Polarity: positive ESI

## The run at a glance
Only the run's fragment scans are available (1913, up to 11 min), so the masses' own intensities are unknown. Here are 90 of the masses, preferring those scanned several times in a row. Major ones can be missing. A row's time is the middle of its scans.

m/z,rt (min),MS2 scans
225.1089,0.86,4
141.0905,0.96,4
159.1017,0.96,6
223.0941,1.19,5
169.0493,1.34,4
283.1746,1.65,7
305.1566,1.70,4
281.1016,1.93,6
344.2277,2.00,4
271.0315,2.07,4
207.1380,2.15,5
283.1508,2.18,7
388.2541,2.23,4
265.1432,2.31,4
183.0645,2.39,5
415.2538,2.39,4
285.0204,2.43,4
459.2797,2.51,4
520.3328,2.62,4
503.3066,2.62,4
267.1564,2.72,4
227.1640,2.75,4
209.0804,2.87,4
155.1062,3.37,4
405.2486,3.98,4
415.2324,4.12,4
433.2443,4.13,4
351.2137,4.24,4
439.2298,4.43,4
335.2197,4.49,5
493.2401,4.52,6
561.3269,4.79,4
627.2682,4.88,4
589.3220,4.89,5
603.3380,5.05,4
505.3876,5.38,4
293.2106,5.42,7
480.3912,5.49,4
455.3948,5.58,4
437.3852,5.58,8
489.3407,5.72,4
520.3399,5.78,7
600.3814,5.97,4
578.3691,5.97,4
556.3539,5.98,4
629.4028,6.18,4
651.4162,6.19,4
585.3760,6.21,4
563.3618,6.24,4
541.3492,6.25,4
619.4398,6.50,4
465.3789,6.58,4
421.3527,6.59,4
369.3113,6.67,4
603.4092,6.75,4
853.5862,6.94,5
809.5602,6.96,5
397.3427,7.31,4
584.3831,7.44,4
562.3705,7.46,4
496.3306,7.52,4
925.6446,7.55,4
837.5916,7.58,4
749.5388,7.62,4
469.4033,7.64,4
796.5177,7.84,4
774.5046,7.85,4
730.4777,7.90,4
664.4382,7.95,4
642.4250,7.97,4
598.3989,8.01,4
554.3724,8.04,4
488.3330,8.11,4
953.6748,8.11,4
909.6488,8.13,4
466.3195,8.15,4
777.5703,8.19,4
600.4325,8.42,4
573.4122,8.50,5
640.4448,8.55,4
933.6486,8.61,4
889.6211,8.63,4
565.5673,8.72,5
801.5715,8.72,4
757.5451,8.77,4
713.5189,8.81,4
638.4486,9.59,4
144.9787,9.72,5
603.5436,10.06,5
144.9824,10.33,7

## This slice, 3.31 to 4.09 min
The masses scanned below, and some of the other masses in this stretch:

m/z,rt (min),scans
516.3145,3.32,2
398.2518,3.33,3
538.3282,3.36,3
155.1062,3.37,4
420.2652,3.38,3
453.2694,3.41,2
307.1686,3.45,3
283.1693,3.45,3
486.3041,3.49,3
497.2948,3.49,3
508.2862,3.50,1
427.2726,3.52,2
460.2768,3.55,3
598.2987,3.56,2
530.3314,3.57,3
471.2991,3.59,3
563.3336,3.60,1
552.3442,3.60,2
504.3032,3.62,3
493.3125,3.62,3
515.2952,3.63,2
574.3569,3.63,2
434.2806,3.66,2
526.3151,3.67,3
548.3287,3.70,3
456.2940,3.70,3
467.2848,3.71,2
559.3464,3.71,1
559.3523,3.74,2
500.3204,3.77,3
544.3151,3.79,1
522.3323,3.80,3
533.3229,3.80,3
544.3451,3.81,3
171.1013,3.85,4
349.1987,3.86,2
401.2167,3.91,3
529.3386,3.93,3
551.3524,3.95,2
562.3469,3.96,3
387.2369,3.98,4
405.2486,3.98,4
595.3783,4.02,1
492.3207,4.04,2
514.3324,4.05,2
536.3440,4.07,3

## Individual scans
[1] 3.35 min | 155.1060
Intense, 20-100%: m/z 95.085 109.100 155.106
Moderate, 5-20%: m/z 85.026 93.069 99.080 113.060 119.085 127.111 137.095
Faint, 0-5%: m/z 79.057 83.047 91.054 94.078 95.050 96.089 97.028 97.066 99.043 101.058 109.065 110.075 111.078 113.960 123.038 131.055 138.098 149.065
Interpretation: Ion C9H15O2+, likely [M+H]+ of C9H14O2; structure open. Confidence 0.91.
Assigned peaks:
91.054 C7H7+
95.085 C7H11+ loss of C2H4O2
99.043 C5H7O2+ loss of C4H8
99.080 C6H11O+ loss of C3H4O
109.100 C8H13+ loss of CH2O2
113.060 C6H9O2+ loss of C3H6
119.085 C9H11+ loss of 2 H2O
127.111 C8H15O+ loss of CO
137.095 C9H13O+ loss of H2O
155.106 C9H15O2+ (precursor)
Ranked candidates for C9H14O2 [M+H]+:
5-pent-1-enyloxolan-2-one, CCCC=CC1CCC(=O)O1: 14%
5-(3-methylbut-1-enyl)oxolan-2-one, CC(C)C=CC1CCC(=O)O1: 4%
other: 82%

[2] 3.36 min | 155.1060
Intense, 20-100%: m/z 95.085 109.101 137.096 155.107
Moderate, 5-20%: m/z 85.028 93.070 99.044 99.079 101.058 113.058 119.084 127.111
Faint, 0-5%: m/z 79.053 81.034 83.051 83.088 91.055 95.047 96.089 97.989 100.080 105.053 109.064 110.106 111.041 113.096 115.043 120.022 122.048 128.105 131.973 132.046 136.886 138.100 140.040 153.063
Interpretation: Ion C9H15O2+, likely [M+H]+ of C9H14O2; structure open. Confidence 0.91.
Assigned peaks:
85.028 C4H5O2+ loss of C5H10
91.055 C7H7+
93.070 C7H9+ loss of C2H6O2
95.085 C7H11+ loss of C2H4O2
99.044 C5H7O2+ loss of C4H8
99.079 C6H11O+ loss of C3H4O
109.101 C8H13+ loss of CH2O2
113.096 C7H13O+ loss of C2H2O
119.084 C9H11+ loss of 2 H2O
127.111 C8H15O+ loss of CO
137.096 C9H13O+ loss of H2O
155.107 C9H15O2+ (precursor)
Ranked candidates for C9H14O2 [M+H]+:
5-pent-1-enyloxolan-2-one, CCCC=CC1CCC(=O)O1: 14%
5-(3-methylbut-1-enyl)oxolan-2-one, CC(C)C=CC1CCC(=O)O1: 4%
other: 82%

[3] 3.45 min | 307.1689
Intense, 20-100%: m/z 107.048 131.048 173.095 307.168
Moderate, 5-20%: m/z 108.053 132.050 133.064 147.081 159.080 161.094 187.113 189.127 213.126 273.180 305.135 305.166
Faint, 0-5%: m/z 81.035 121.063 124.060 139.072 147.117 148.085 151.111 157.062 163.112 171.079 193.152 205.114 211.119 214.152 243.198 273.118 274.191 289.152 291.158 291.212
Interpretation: The ion is C21H23O2+. May be an in-source fragment. Confidence 0.92.
Assigned peaks:
107.048 C7H7O+
131.048 C9H7O+
133.064 C9H9O+
147.117 C11H15+
151.111 C10H15O+
159.080 C11H11O+
163.112 C11H15O+
173.095 C12H13O+
187.113 C13H15O+
189.127 C13H17O+
213.126 C15H17O+ loss of C6H6O
307.168 C21H23O2+ (precursor)

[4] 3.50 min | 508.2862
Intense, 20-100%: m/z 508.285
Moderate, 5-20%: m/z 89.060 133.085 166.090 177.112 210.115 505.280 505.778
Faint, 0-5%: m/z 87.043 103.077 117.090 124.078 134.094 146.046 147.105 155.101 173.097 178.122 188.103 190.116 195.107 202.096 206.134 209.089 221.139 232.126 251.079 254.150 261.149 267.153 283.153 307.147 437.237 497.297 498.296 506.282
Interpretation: Best ion formula, uncertain: C25H43NNaO8+. Another ion of the same compound would help confirm this.

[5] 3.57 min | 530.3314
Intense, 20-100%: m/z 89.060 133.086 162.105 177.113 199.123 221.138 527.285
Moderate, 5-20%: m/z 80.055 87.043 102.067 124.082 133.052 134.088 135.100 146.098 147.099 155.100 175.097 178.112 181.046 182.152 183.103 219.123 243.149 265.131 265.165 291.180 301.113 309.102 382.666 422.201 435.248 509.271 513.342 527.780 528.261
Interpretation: The ion is C27H48NO9+. Confidence 0.91.
Assigned peaks:
89.060 C4H9O2+
133.086 C6H13O3+
219.123 C10H19O5+
221.138 C10H21O5+
265.165 C12H25O6+
291.180 C14H27O6+

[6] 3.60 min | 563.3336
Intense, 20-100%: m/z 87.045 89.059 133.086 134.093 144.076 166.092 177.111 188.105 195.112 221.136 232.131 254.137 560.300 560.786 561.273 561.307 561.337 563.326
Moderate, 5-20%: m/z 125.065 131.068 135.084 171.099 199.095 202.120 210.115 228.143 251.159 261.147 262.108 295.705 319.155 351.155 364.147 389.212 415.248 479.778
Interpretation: Fragments with one fitting formula: 144.076 C5H10N3O2+, 133.086 C6H13O3+. Possible markers: 133.086 (polyethylene glycol unit).

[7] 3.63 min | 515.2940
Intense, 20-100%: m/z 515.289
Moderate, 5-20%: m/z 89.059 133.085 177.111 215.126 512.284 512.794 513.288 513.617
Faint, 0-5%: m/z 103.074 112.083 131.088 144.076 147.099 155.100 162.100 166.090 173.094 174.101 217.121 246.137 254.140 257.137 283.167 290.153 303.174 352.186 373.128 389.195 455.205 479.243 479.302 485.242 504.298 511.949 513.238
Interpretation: Fragments with one fitting formula: 144.076 C5H10N3O2+, 89.059 C4H9O2+. Possible markers: 89.059 (polyethylene glycol unit).

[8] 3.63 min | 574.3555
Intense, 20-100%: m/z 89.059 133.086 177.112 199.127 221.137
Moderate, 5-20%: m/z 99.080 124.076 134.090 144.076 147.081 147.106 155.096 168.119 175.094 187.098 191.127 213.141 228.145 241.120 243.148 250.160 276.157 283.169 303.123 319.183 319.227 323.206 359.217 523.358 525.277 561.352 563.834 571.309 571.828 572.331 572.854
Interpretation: Best ion formula, uncertain: C29H52NO10+. This scan alone may not settle the call. Confidence 0.80.
Assigned peaks:
89.059 C4H9O2+
99.080 C6H11O+
124.076 C7H10NO+
133.086 C6H13O3+
147.081 C10H11O+
187.098 C12H13NO+•
191.127 C9H19O4+
221.137 C10H21O5+
283.169 C19H23O2+
303.123 C17H19O5+
319.227 C20H31O3+
323.206 C15H31O7+

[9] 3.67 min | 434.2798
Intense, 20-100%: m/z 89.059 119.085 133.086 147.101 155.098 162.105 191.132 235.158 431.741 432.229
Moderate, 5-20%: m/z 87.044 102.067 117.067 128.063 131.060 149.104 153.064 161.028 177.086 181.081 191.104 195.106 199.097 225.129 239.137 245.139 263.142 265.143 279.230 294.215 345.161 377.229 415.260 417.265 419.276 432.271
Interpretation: Fragments with one fitting formula: 133.086 C6H13O3+, 131.060 C8H7N2+, 89.059 C4H9O2+, 87.044 C4H7O2+. Possible markers: 133.086 (polyethylene glycol unit), 89.059 (polyethylene glycol unit).

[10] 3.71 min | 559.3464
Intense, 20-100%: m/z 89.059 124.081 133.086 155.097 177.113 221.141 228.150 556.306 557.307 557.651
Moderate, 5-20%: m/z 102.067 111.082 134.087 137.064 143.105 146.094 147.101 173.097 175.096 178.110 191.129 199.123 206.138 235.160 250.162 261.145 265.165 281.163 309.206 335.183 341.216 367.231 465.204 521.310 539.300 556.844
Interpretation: Best ion formula, uncertain: C29H51O10+. This scan alone may not settle the call.

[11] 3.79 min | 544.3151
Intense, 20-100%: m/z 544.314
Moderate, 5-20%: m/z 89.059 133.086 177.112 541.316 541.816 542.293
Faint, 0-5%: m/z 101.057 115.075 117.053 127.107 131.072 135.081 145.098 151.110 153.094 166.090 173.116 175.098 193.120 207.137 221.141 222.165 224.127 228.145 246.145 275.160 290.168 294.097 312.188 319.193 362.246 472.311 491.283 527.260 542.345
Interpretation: Fragments with one fitting formula: 115.075 C6H11O2+, 89.059 C4H9O2+. Possible markers: 89.059 (polyethylene glycol unit).

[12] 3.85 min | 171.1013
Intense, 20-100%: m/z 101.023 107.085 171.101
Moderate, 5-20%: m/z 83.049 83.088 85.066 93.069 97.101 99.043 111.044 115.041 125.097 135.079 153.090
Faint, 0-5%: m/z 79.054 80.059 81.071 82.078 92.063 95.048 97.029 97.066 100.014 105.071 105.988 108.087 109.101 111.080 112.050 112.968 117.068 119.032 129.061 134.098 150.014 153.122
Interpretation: Ion C9H15O3+, likely [M+H]+ of C9H14O3; structure open. Confidence 0.94.
Assigned peaks:
79.054 C6H7+ loss of C3H8O3
83.049 C5H7O+ loss of C4H8O2
85.066 C5H9O+ loss of C4H6O2
93.069 C7H9+ loss of C2H6O3
97.029 C5H5O2+ loss of C4H10O
97.101 C7H13+ loss of C2H2O3
99.043 C5H7O2+ loss of C4H8O
101.023 C4H5O3+ loss of C5H10
105.071 C8H9+
107.085 C8H11+ loss of CH2O2 + H2O
109.101 C8H13+ loss of CH2O3
111.044 C6H7O2+ loss of C3H8O
111.080 C7H11O+ loss of C2H4O2
153.090 C9H13O2+ loss of H2O
171.101 C9H15O3+ (precursor)

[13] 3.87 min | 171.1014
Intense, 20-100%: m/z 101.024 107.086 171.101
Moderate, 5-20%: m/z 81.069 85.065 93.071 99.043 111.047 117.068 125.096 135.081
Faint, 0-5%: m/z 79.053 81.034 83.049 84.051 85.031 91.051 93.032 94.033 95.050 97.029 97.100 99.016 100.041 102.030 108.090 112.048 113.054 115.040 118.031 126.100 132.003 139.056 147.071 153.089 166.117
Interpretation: Ion C9H15O3+, likely [M+H]+ of C9H14O3; structure open. Confidence 0.93.
Assigned peaks:
79.053 C6H7+ loss of C3H8O3
81.034 C5H5O+ loss of C4H10O2
81.069 C6H9+ loss of C3H6O3
83.049 C5H7O+ loss of C4H8O2
85.065 C5H9O+ loss of C4H6O2
95.050 C6H7O+ loss of C3H8O2
97.029 C5H5O2+ loss of C4H10O
101.024 C4H5O3+ loss of C5H10
107.086 C8H11+ loss of CH2O2 + H2O
115.040 C5H7O3+ loss of C4H8
125.096 C8H13O+ loss of CH2O2
135.081 C9H11O+ loss of 2 H2O
171.101 C9H15O3+ (precursor)

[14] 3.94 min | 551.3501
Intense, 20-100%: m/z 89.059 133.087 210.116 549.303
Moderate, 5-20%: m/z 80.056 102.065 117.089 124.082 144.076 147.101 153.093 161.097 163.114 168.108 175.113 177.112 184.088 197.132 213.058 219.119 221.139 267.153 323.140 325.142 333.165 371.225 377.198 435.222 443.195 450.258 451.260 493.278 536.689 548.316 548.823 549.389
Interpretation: Fragments with one fitting formula: 144.076 C5H10N3O2+, 133.087 C6H13O3+, 89.059 C4H9O2+. Possible markers: 133.087 (polyethylene glycol unit), 89.059 (polyethylene glycol unit).

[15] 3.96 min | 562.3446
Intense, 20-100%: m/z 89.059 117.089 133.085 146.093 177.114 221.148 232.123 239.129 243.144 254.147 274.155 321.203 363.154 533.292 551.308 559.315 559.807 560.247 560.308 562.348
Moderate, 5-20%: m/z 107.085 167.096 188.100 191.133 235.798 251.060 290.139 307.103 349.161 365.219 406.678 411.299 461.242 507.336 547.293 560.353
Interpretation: Fragments with one fitting formula: 107.085 C8H11+, 89.059 C4H9O2+. Possible markers: 89.059 (polyethylene glycol unit).

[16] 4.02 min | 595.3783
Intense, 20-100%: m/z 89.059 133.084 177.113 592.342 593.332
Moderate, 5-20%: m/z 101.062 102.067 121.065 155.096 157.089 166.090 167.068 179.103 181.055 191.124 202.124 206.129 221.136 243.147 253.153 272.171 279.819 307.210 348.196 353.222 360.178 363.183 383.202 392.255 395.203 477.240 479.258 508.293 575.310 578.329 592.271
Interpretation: Fragments with one fitting formula: 121.065 C8H9O+.

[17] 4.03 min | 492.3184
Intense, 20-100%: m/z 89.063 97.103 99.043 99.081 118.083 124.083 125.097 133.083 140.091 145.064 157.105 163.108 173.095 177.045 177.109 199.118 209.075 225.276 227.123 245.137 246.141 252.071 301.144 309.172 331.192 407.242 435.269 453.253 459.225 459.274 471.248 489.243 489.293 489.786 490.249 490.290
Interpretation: Fragments with one fitting formula: 99.081 C6H11O+.

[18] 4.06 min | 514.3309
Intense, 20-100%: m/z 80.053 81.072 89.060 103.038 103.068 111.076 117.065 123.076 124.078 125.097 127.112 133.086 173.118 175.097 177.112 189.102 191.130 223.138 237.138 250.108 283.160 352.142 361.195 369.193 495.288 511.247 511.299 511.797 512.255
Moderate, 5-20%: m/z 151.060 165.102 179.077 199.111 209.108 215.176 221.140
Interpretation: Fragments with one fitting formula: 173.118 C9H17O3+, 165.102 C9H13N2O+, 151.060 C5H11O5+, 133.086 C6H13O3+, 127.112 C8H15O+, 117.065 C4H9N2O2+. Possible markers: 133.086 (polyethylene glycol unit).

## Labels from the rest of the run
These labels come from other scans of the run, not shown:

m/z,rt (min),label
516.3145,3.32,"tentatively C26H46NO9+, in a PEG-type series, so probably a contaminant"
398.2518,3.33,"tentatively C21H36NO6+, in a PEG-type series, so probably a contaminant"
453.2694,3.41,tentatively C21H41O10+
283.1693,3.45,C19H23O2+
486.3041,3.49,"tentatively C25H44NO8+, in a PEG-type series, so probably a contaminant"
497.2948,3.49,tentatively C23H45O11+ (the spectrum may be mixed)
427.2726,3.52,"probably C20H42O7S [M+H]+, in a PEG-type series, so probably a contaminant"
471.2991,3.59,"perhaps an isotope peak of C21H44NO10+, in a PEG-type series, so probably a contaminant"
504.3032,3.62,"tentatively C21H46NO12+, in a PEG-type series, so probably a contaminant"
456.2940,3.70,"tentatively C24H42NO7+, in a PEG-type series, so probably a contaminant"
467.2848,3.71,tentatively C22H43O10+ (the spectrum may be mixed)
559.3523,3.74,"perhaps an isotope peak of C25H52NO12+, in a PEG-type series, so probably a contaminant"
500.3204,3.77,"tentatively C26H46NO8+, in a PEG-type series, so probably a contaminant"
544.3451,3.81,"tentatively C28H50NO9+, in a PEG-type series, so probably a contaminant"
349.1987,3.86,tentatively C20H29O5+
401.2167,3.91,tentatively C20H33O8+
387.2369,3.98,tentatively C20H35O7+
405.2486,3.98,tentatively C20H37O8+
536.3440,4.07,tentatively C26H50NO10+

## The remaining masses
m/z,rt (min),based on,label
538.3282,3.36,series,"likely an ethoxylated polymer, in a series with steps of C2H4O"
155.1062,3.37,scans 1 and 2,probably C9H14O2 [M+H]+
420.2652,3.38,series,"likely an ethoxylated polymer, in a series with steps of C2H4O"
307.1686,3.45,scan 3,probably C21H23O2+
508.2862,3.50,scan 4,tentatively C25H43NNaO8+
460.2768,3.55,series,"likely an ethoxylated polymer, in a series with steps of C2H4O"
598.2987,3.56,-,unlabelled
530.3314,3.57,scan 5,"C27H48NO9+, in a PEG-type series, so probably a contaminant"
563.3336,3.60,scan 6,unlabelled
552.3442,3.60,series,"likely an ethoxylated polymer, in a series with steps of C2H4O"
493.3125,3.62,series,"likely an ethoxylated polymer, in a series with steps of C2H4O"
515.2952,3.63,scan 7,unlabelled
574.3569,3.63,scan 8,"tentatively C29H52NO10+, in a PEG-type series, so probably a contaminant"
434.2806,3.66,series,"likely an ethoxylated polymer, in a series with steps of C2H4O"
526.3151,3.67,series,"likely an ethoxylated polymer, in a series with steps of C2H4O"
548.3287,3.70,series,"likely an ethoxylated polymer, in a series with steps of C2H4O"
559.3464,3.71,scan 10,tentatively C29H51O10+
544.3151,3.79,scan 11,unlabelled
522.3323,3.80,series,"likely an ethoxylated polymer, in a series with steps of C2H4O"
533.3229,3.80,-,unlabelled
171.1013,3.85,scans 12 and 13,probably C9H14O3 [M+H]+
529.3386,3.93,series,"likely an ethoxylated polymer, in a series with steps of C2H4O"
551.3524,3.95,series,"likely an ethoxylated polymer, in a series with steps of C2H4O"
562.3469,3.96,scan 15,unlabelled
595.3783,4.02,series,"likely an ethoxylated polymer, in a series with steps of C2H4O"
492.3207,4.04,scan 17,unlabelled
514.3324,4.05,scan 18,unlabelled